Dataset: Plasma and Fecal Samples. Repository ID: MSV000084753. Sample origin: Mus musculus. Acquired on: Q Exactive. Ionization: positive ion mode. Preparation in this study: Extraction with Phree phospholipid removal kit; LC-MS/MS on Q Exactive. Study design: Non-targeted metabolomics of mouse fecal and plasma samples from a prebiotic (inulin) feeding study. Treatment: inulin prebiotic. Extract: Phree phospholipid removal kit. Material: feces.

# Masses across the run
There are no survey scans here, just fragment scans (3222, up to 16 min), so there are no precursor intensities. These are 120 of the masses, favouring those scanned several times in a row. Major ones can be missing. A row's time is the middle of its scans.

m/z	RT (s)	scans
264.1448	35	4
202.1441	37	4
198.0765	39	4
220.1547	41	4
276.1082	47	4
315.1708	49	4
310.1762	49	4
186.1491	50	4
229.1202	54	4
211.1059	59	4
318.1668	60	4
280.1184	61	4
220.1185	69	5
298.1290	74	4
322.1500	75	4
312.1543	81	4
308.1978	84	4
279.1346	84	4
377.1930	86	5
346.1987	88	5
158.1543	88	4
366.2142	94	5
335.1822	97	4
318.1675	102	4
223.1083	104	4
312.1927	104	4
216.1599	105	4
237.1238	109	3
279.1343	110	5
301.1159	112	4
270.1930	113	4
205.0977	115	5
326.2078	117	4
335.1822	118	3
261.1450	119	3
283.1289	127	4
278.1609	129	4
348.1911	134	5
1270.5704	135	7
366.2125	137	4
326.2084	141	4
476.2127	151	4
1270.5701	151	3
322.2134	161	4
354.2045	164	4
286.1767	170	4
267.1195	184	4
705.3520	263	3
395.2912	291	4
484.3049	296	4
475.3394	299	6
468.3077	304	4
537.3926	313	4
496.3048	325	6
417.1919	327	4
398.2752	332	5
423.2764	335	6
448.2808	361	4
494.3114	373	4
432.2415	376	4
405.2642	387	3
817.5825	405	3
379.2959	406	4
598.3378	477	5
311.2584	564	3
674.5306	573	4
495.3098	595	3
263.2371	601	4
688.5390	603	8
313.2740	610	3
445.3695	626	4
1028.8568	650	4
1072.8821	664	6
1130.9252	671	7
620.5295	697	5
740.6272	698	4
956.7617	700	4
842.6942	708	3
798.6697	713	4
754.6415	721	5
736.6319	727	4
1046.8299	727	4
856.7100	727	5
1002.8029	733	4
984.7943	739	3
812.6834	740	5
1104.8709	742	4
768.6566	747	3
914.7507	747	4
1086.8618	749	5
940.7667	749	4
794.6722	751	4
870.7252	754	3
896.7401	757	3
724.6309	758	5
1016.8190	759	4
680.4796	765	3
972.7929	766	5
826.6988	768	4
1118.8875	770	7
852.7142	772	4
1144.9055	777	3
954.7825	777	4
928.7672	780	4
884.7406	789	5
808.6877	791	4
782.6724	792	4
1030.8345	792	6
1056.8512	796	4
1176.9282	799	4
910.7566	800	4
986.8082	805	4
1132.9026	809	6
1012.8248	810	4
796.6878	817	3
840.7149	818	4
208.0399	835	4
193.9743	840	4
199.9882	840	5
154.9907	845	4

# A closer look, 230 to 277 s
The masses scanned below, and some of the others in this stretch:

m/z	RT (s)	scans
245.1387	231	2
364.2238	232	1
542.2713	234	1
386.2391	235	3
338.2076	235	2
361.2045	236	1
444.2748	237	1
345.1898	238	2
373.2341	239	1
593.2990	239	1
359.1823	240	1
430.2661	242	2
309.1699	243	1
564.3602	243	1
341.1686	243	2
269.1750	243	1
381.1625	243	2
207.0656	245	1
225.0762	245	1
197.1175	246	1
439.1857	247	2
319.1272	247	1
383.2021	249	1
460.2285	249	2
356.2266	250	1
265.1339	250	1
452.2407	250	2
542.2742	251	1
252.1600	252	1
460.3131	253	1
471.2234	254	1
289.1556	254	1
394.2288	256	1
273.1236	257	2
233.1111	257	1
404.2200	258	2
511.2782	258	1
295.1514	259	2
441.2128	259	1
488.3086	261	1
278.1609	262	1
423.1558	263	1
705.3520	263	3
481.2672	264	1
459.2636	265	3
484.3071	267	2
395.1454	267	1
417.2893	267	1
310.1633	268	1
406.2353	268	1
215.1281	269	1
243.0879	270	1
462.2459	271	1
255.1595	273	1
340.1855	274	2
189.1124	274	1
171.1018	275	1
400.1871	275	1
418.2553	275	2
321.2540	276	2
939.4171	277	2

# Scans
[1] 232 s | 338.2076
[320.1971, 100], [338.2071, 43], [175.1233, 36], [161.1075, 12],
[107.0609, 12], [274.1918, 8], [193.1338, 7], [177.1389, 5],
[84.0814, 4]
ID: Ion C17H28N3O4+, likely [M+H]+ of C17H27N3O4; structure open. (p = 0.86). Class: Carboxylic acids and derivatives.
Annotated peaks:
- 84.0814 C5H10N+
- 107.0609 C6H7N2+
- 161.1075 C10H13N2+ (loss of C7H15NO4)
- 175.1233 C11H15N2+ (loss of C6H13NO4)
- 177.1389 C11H17N2+ (loss of C6H11NO4)
- 193.1338 C11H17N2O+ (loss of C6H11NO3)
- 274.1918 C16H24N3O+ (loss of CH2O2 + H2O)
- 320.1971 C17H26N3O3+ (loss of H2O)
- 338.2071 C17H28N3O4+ precursor

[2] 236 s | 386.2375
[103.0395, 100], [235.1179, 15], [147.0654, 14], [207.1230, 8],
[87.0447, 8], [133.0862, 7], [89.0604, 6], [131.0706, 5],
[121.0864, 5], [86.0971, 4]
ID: Ion C16H36NO9+, likely [M+NH4]+ of C16H32O9; structure open. (p = 0.94). Class: Carboxylic acids and derivatives.
Annotated peaks:
- 87.0447 C4H7O2+
- 89.0604 C4H9O2+
- 103.0395 C4H7O3+
- 121.0864 C5H13O3+
- 131.0706 C6H11O3+
- 133.0862 C6H13O3+
- 147.0654 C6H11O4+
- 207.1230 C9H19O5+ (loss of C7H17NO4)

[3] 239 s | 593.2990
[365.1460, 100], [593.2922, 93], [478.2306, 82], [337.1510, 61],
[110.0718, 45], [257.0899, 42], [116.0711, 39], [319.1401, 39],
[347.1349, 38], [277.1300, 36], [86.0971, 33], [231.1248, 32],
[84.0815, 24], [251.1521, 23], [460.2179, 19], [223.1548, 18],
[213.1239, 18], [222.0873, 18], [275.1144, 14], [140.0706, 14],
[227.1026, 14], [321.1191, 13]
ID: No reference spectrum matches. Formula: undetermined. Low-mass fragments fit 116.0711 C5H10NO2+, 86.0971 C5H12N+, 84.0815 C5H10N+. Often a marker: 86.0971 (leucine or isoleucine immonium), 84.0815 (lysine or pipecolate immonium); isomers are possible.

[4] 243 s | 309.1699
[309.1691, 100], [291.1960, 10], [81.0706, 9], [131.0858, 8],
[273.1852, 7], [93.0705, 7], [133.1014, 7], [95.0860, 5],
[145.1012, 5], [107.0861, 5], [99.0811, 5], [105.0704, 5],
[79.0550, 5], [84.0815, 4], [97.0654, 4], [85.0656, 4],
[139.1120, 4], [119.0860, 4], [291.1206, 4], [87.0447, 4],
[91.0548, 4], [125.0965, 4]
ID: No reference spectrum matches. Formula: undetermined. Low-mass fragments fit 145.1012 C11H13+, 133.1014 C10H13+, 131.0858 C10H11+, 125.0965 C8H13O+, 119.0860 C9H11+, 107.0861 C8H11+, 105.0704 C8H9+, 99.0811 C6H11O+, 97.0654 C6H9O+, 95.0860 C7H11+, 93.0705 C7H9+, 91.0548 C7H7+, 87.0447 C4H7O2+, 85.0656 C5H9O+, 84.0815 C5H10N+, 81.0706 C6H9+, 79.0550 C6H7+. Often a marker: 91.0548 (benzyl or tropylium), 84.0815 (lysine or pipecolate immonium); isomers are possible.

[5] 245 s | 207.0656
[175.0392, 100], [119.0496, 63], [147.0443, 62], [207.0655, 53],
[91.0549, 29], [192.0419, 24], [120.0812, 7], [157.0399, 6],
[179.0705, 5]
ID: Composition C11H11O4+; not identified further. (p = 1.00). Class: Cinnamic acids and derivatives.
Annotated peaks:
- 91.0549 C7H7+ (loss of C4H4O4)
- 119.0496 C8H7O+ (loss of C3H4O3)
- 147.0443 C9H7O2+ (loss of C2H4O2)
- 175.0392 C10H7O3+ (loss of CH4O)
- 179.0705 C10H11O3+ (loss of CO)
- 192.0419 C10H8O4+•
- 207.0655 C11H11O4+ precursor

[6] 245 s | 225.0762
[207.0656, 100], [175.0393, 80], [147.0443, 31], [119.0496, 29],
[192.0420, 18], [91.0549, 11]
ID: Neutral formula C11H12O5 ([M+H]+); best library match Sinapic acid, SMILES COc1cc(C=CC(=O)O)cc(OC)c1O.
Annotated peaks:
- 91.0549 C7H7+ benzyl/tropylium
- 119.0496 C8H7O+ (loss of C3H6O4)
- 147.0443 C9H7O2+ coumaroyl acylium
- 175.0393 C10H7O3+
- 192.0420 C10H8O4+•
- 207.0656 C11H11O4+ (loss of H2O)

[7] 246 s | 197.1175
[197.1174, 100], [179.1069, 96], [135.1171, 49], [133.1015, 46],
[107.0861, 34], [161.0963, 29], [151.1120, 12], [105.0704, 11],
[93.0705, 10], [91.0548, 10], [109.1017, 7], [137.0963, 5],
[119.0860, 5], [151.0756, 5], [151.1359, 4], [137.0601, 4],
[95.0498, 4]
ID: Level 2: Loliolide | C11H16O3 | [M+H]+ | CC1(C)CC(O)CC2(C)OC(=O)C=C12.
Annotated peaks:
- 91.0548 C7H7+ (loss of C4H10O3)
- 93.0705 C7H9+ (loss of C4H8O3)
- 95.0498 C6H7O+ (loss of C5H10O2)
- 105.0704 C8H9+ (loss of C3H8O3)
- 107.0861 C8H11+ (loss of C3H6O3)
- 109.1017 C8H13+ (loss of C3H4O3)
- 119.0860 C9H11+ (loss of C2H6O3)
- 133.1015 C10H13+ (loss of CH2O2 + H2O)
- 135.1171 C10H15+ (loss of CH2O3)
- 137.0601 C8H9O2+ (loss of C3H8O)
- 137.0963 C9H13O+ (loss of C2H4O2)
- 151.0756 C9H11O2+ (loss of C2H6O)
- 151.1120 C10H15O+ (loss of CH2O2)
- 161.0963 C11H13O+ (loss of 2 H2O)
- 179.1069 C11H15O2+ (loss of H2O)
- 197.1174 C11H17O3+ precursor

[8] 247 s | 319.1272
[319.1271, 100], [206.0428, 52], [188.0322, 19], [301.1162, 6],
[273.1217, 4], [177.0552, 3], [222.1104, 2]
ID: Ion C14H20N2NaO5+, likely [M+Na]+ of C14H20N2O5; structure open. (p = 0.95).
Annotated peaks:
- 177.0552 C10H9O3+ (loss of C4H11N2NaO2)
- 188.0322 C8H7NNaO3+ (loss of C6H13NO2)
- 206.0428 C8H9NNaO4+ (loss of C6H11NO)
- 222.1104 C10H17NNaO3+ (loss of C4H3NO2)
- 273.1217 C13H18N2NaO3+ (loss of CH2O2)
- 301.1162 C14H18N2NaO4+ (loss of H2O)
- 319.1271 C14H20N2NaO5+ precursor
Structure candidates for C14H20N2O5 [M+Na]+, most likely first:
- CCC(C)C(NC(=O)CCCN1C(=O)C=CC1=O)C(=O)O (in silico), p=0.06
- CC(C)CC(NC(=O)CCCN1C(=O)C=CC1=O)C(=O)O (in silico), p=0.05
- other, p=0.89

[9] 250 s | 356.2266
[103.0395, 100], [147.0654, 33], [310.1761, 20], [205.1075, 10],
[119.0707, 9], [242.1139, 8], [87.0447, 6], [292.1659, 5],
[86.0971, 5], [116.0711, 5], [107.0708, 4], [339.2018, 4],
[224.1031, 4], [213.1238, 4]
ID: Ion C15H34NO8+, likely [M+NH4]+ of C15H30O8; structure open. (p = 0.92).
Annotated peaks:
- 87.0447 C4H7O2+
- 103.0395 C4H7O3+
- 107.0708 C4H11O3+
- 119.0707 C5H11O3+
- 147.0654 C6H11O4+
- 339.2018 C15H31O8+ (loss of NH3)

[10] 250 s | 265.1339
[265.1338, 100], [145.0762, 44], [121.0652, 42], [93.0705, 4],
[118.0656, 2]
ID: Ion C17H17N2O+, likely [M+H]+ of C17H16N2O; structure open. (p = 0.91).
Annotated peaks:
- 93.0705 C7H9+ (loss of C10H8N2O)
- 118.0656 C8H8N+ (loss of C9H9NO)
- 121.0652 C8H9O+ (loss of C9H8N2)
- 145.0762 C9H9N2+ (loss of C8H8O)
- 265.1338 C17H17N2O+ precursor
Structure candidates for C17H16N2O [M+H]+, most likely first:
- Oc1ccc(CCN=Cc2c[nH]c3ccccc23)cc1 (in silico), p=0.13
- other, p=0.87

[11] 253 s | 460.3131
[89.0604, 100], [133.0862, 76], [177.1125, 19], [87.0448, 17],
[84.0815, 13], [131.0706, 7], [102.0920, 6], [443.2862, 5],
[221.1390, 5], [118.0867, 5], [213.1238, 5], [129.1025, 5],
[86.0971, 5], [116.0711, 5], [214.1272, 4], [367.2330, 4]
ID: Ion C20H46NO10+, likely [M+NH4]+ of C20H42O10; structure open. (p = 0.94). Class: Organooxygen compounds.
Annotated peaks:
- 87.0448 C4H7O2+
- 89.0604 C4H9O2+
- 131.0706 C6H11O3+
- 133.0862 C6H13O3+
- 177.1125 C8H17O4+
- 221.1390 C10H21O5+
- 367.2330 C17H35O8+
- 443.2862 C20H43O10+ (loss of NH3)
Structure candidates for C20H42O10 [M+NH4]+, most likely first:
- OCCOCCOCCOCCOCCCCOCCOCCOCCOCCO, p=0.48
- PEG-10EO, CCOCCOCCOCCOCCOCCOCCOCCOCCOCCO, p=0.08
- other, p=0.44

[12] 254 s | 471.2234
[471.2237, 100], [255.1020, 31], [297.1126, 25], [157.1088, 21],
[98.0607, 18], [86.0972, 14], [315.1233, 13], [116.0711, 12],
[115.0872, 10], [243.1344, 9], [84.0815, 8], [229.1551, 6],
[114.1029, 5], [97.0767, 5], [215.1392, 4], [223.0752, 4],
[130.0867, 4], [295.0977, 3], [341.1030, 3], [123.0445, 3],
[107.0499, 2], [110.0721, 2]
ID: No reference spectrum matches. Formula candidates: C24H31N4O6+ 0.25. Low-mass fragments fit 157.1088 C6H13N4O+, 130.0867 C6H12NO2+, 123.0445 C7H7O2+, 116.0711 C5H10NO2+, 115.0872 C5H11N2O+, 107.0499 C7H7O+, 98.0607 C5H8NO+, 97.0767 C5H9N2+, 86.0972 C5H12N+, 84.0815 C5H10N+. Often a marker: 86.0972 (leucine or isoleucine immonium), 84.0815 (lysine or pipecolate immonium); isomers are possible.

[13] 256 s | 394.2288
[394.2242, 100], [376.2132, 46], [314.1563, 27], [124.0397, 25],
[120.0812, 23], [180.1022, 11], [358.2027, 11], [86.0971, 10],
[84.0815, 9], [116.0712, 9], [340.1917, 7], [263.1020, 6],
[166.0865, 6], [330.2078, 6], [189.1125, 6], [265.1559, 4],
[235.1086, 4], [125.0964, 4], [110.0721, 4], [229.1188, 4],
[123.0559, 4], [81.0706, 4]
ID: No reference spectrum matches. Formula: undetermined. Low-mass fragments fit 125.0964 C8H13O+, 124.0397 C6H6NO2+, 123.0559 C6H7N2O+, 120.0812 C8H10N+, 116.0712 C5H10NO2+, 86.0971 C5H12N+, 84.0815 C5H10N+, 81.0706 C6H9+. Often a marker: 120.0812 (phenylalanine immonium), 86.0971 (leucine or isoleucine immonium), 84.0815 (lysine or pipecolate immonium); isomers are possible.

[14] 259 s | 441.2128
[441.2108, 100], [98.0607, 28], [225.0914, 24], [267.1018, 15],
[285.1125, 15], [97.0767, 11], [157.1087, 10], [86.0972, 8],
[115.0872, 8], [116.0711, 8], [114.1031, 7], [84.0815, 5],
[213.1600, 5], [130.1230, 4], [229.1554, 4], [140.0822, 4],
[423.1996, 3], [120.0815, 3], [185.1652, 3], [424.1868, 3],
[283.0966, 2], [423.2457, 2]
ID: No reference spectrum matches. Formula candidates: C23H29N4O5+ 0.59. Top candidate: [M+H]+ of C23H28N4O5. Assuming C23H29N4O5+: peaks explained: 424.1868 C23H26N3O5+, 285.1125 C17H17O4+, 283.0966 C17H15O4+, 267.1018 C17H15O3+, 229.1554 C11H21N2O3+, 225.0914 C15H13O2+, 213.1600 C11H21N2O2+, 185.1652 C10H21N2O+, 157.1087 C6H13N4O+, 140.0822 C6H10N3O+, 130.1230 C7H16NO+, 120.0815 C8H10N+, 116.0711 C5H10NO2+, 115.0872 C5H11N2O+, 114.1031 C5H12N3+, 98.0607 C5H8NO+, 97.0767 C5H9N2+, 86.0972 C5H12N+, 84.0815 C5H10N+. Mass differences fit NH3 to 424.1868.

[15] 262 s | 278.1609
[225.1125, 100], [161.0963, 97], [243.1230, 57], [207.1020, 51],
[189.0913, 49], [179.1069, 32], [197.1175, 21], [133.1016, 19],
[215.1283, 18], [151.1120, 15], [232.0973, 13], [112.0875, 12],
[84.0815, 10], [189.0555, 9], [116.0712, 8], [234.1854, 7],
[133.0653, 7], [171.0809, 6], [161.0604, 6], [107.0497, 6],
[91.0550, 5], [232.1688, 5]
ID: A weak lead: FA 12:2;O4, C12H20O6, [M+NH4]+. (p = 0.68).
Annotated peaks:
- 91.0550 C7H7+
- 107.0497 C7H7O+
- 133.0653 C9H9O+
- 133.1016 C10H13+
- 151.1120 C10H15O+
- 161.0604 C10H9O2+
- 161.0963 C11H13O+
- 179.1069 C11H15O2+
- 189.0913 C12H13O2+
- 197.1175 C11H17O3+
- 207.1020 C12H15O3+
- 215.1283 C11H19O4+ (loss of CH5NO2)
- 225.1125 C12H17O4+ (loss of 2 H2O + NH3)
- 243.1230 C12H19O5+ (loss of H2O + NH3)

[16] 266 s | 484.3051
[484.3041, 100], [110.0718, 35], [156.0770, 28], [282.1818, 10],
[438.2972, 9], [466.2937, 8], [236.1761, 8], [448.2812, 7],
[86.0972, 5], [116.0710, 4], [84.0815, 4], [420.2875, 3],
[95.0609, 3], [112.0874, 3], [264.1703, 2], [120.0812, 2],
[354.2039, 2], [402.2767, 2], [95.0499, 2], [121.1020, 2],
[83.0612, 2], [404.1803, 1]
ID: Tentative composition C24H42N3O7+. (p = 0.62).
Annotated peaks:
- 83.0612 C4H7N2+
- 84.0815 C5H10N+
- 86.0972 C5H12N+
- 95.0499 C6H7O+
- 95.0609 C5H7N2+
- 110.0718 C5H8N3+
- 112.0874 C5H10N3+
- 116.0710 C5H10NO2+
- 120.0812 C8H10N+
- 121.1020 C9H13+
- 156.0770 C6H10N3O2+
- 236.1761 C13H22N3O+
- 264.1703 C14H22N3O2+
- 282.1818 C14H24N3O3+
- 354.2039 C17H28N3O5+ (loss of C7H14O2)
- 402.2767 C23H36N3O3+
- 420.2875 C23H38N3O4+ (loss of CH2O2 + H2O)
- 438.2972 C23H40N3O5+ (loss of CH2O2)
- 448.2812 C24H38N3O5+ (loss of 2 H2O)
- 466.2937 C24H40N3O6+ (loss of H2O)
- 484.3041 C24H42N3O7+ precursor

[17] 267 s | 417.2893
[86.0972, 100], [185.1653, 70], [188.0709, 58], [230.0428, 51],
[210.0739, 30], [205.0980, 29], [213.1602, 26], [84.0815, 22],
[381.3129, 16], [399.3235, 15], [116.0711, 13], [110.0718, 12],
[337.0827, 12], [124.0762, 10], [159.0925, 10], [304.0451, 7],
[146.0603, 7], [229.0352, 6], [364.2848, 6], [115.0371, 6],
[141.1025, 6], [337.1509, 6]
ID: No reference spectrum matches. Formula: undetermined. Mass differences fit HCl to 381.3129. Low-mass fragments fit 159.0925 C10H11N2+, 124.0762 C7H10NO+, 116.0711 C5H10NO2+, 86.0972 C5H12N+, 84.0815 C5H10N+. Often a marker: 86.0972 (leucine or isoleucine immonium), 84.0815 (lysine or pipecolate immonium); isomers are possible.

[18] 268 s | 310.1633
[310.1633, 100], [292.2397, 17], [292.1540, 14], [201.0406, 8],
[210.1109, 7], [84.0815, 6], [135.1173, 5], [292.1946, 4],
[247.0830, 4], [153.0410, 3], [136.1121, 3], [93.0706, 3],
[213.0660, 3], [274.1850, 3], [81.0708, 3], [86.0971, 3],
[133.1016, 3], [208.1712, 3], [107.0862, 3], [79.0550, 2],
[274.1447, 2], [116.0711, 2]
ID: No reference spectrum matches. Formula: undetermined. Mass differences fit H2O to 292.1540. Low-mass fragments fit 136.1121 C9H14N+, 135.1173 C10H15+, 133.1016 C10H13+, 116.0711 C5H10NO2+, 107.0862 C8H11+, 93.0706 C7H9+, 86.0971 C5H12N+, 84.0815 C5H10N+, 81.0708 C6H9+, 79.0550 C6H7+. Often a marker: 86.0971 (leucine or isoleucine immonium), 84.0815 (lysine or pipecolate immonium); isomers are possible.

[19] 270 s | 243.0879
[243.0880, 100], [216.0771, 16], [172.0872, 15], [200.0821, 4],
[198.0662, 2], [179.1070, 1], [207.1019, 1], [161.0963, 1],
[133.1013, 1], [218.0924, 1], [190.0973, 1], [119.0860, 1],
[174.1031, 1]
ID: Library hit: lumichrome; C12H10N4O2; [M+H]+; Cc1cc2nc3nc(O)nc(O)c3nc2cc1C. Compound class: Organoheterocyclic compounds > Pteridines and derivatives.
Annotated peaks:
- 172.0872 C10H10N3+ (loss of C2HNO2)
- 198.0662 C11H8N3O+ (loss of CH3NO)
- 200.0821 C11H10N3O+ (loss of HNCO)
- 216.0771 C11H10N3O2+ (loss of HCN)
- 243.0880 C12H11N4O2+ precursor

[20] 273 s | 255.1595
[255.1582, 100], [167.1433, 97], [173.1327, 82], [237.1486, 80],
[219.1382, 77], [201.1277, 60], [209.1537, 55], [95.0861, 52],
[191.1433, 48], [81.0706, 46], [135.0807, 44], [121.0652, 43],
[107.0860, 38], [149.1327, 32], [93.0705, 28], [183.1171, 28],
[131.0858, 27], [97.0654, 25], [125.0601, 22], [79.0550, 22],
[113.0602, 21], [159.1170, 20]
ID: Composition C14H23O4+; not identified further. (p = 1.00).
Annotated peaks:
- 79.0550 C6H7+ (loss of C8H16O4)
- 81.0706 C6H9+ (loss of C8H14O4)
- 93.0705 C7H9+ (loss of C7H14O4)
- 95.0861 C7H11+ (loss of C7H12O4)
- 97.0654 C6H9O+ (loss of C8H14O3)
- 107.0860 C8H11+ (loss of C6H12O4)
- 113.0602 C6H9O2+ (loss of C8H14O2)
- 121.0652 C8H9O+ (loss of C6H14O3)
- 125.0601 C7H9O2+ (loss of C7H14O2)
- 131.0858 C10H11+
- 135.0807 C9H11O+ (loss of C5H12O3)
- 149.1327 C11H17+ (loss of C3H6O4)
- 159.1170 C12H15+
- 167.1433 C11H19O+ (loss of C3H4O3)
- 173.1327 C13H17+
- 183.1171 C14H15+
- 191.1433 C13H19O+ (loss of CH2O2 + H2O)
- 201.1277 C14H17O+ (loss of 3 H2O)
- 209.1537 C13H21O2+ (loss of CH2O2)
- 219.1382 C14H19O2+ (loss of 2 H2O)
- 237.1486 C14H21O3+ (loss of H2O)
- 255.1582 C14H23O4+ precursor

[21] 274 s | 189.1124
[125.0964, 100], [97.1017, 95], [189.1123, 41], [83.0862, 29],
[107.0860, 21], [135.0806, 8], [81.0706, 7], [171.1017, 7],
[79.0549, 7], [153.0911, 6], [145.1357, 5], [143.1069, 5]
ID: C9H16O4, seen as [M+H]+. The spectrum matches Azelaic acid, OC(=O)CCCCCCCC(=O)O (MSI level 2).
Annotated peaks:
- 79.0549 C6H7+
- 81.0706 C6H9+ (loss of C3H8O4)
- 83.0862 C6H11+ (loss of C3H6O4)
- 97.1017 C7H13+ (loss of C2H4O4)
- 107.0860 C8H11+
- 125.0964 C8H13O+ (loss of CH2O2 + H2O)
- 135.0806 C9H11O+ (loss of 3 H2O)
- 143.1069 C8H15O2+ (loss of CH2O2)
- 153.0911 C9H13O2+ (loss of 2 H2O)
- 171.1017 C9H15O3+ (loss of H2O)
- 189.1123 C9H17O4+ precursor

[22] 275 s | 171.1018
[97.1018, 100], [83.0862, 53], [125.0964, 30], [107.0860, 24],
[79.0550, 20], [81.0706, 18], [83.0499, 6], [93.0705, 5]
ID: Appears at about the same time as scan 21, and together they fit one molecule, C9H16O4, as [M+H]+ there and [M+H-H2O]+ here. So this ion is probably C9H15O3+.
Annotated peaks:
- 79.0550 C6H7+ (loss of C3H8O3)
- 81.0706 C6H9+ (loss of C3H6O3)
- 83.0499 C5H7O+ (loss of C4H8O2)
- 83.0862 C6H11+ (loss of C3H4O3)
- 93.0705 C7H9+ (loss of C2H6O3)
- 97.1018 C7H13+ (loss of C2H2O3)
- 107.0860 C8H11+ (loss of CH2O2 + H2O)
- 125.0964 C8H13O+ (loss of CH2O2)

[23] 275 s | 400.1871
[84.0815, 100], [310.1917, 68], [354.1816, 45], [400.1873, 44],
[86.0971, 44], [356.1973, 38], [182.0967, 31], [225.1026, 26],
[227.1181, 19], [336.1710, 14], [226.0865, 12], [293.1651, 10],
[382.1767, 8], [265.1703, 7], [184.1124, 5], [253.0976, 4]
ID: Tentative composition C21H26N3O5+. (p = 0.78).
Annotated peaks:
- 84.0815 C5H10N+
- 86.0971 C5H12N+
- 182.0967 C13H12N+
- 184.1124 C13H14N+
- 225.1026 C14H13N2O+ (loss of C7H13NO4)
- 226.0865 C14H12NO2+ (loss of C7H14N2O3)
- 227.1181 C14H15N2O+ (loss of C7H11NO4)
- 253.0976 C15H13N2O2+ (loss of C6H13NO3)
- 265.1703 C18H21N2+ (loss of C3H5NO5)
- 293.1651 C19H21N2O+ (loss of C2H5NO4)
- 310.1917 C19H24N3O+ (loss of C2H2O4)
- 336.1710 C20H22N3O2+ (loss of CH2O2 + H2O)
- 354.1816 C20H24N3O3+ (loss of CH2O2)
- 356.1973 C20H26N3O3+ (loss of CO2)
- 382.1767 C21H24N3O4+ (loss of H2O)
- 400.1873 C21H26N3O5+ precursor

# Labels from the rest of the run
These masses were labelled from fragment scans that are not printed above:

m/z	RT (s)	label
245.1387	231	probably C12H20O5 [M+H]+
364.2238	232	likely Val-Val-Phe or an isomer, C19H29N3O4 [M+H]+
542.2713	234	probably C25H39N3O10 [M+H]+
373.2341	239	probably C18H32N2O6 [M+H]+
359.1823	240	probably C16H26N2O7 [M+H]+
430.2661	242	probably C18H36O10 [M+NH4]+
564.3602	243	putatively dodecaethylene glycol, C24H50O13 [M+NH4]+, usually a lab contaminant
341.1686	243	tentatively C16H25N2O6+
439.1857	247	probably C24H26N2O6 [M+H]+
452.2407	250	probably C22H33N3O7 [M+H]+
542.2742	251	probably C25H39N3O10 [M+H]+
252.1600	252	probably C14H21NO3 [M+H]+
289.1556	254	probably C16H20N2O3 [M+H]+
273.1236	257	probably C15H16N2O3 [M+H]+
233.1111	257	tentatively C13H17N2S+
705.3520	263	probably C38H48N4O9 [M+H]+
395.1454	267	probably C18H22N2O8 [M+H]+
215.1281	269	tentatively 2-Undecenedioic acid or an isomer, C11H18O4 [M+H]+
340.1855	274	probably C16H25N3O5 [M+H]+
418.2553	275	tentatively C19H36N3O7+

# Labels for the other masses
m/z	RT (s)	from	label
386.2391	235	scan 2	probably C16H32O9 [M+NH4]+
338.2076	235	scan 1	probably C17H27N3O4 [M+H]+
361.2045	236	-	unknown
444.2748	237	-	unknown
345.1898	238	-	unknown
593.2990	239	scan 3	unknown
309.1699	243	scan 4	unknown
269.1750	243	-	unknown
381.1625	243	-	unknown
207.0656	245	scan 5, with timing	probably [M+H-H2O]+ of the molecule that gives 225.0762 (putatively Sinapic acid)
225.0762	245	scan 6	putatively Sinapic acid, C11H12O5 [M+H]+
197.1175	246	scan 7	putatively Loliolide, C11H16O3 [M+H]+
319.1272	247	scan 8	probably C14H20N2O5 [M+Na]+
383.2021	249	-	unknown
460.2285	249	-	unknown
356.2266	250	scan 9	probably C15H30O8 [M+NH4]+
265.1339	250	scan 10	probably C17H16N2O [M+H]+
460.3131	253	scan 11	probably C20H42O10 [M+NH4]+
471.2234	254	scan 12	unknown
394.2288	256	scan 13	unknown
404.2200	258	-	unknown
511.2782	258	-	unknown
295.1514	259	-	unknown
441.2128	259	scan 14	unknown
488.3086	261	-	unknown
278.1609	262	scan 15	tentatively FA 12:2;O4, C12H20O6 [M+NH4]+
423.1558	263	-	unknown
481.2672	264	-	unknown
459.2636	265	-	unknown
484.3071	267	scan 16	tentatively C24H42N3O7+
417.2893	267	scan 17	unknown
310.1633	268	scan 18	unknown
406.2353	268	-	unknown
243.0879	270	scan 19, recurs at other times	putatively lumichrome, C12H10N4O2 [M+H]+ (perhaps background, or a peak's tail)
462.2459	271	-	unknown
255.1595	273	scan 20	C14H23O4+
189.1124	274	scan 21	putatively Azelaic acid, C9H16O4 [M+H]+
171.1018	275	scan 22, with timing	probably [M+H-H2O]+ of the molecule that gives 189.1124 (putatively Azelaic acid)
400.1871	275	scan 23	tentatively C21H26N3O5+
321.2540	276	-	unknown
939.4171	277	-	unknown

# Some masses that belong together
- At 245 s, 2 masses probably come from one molecule, putatively Sinapic acid (C11H12O5): 225.0762 [M+H]+ and 207.0656 [M+H-H2O]+.
- At 274 s, 2 masses probably come from one molecule, putatively Azelaic acid (C9H16O4): 189.1124 [M+H]+ and 171.1018 [M+H-H2O]+.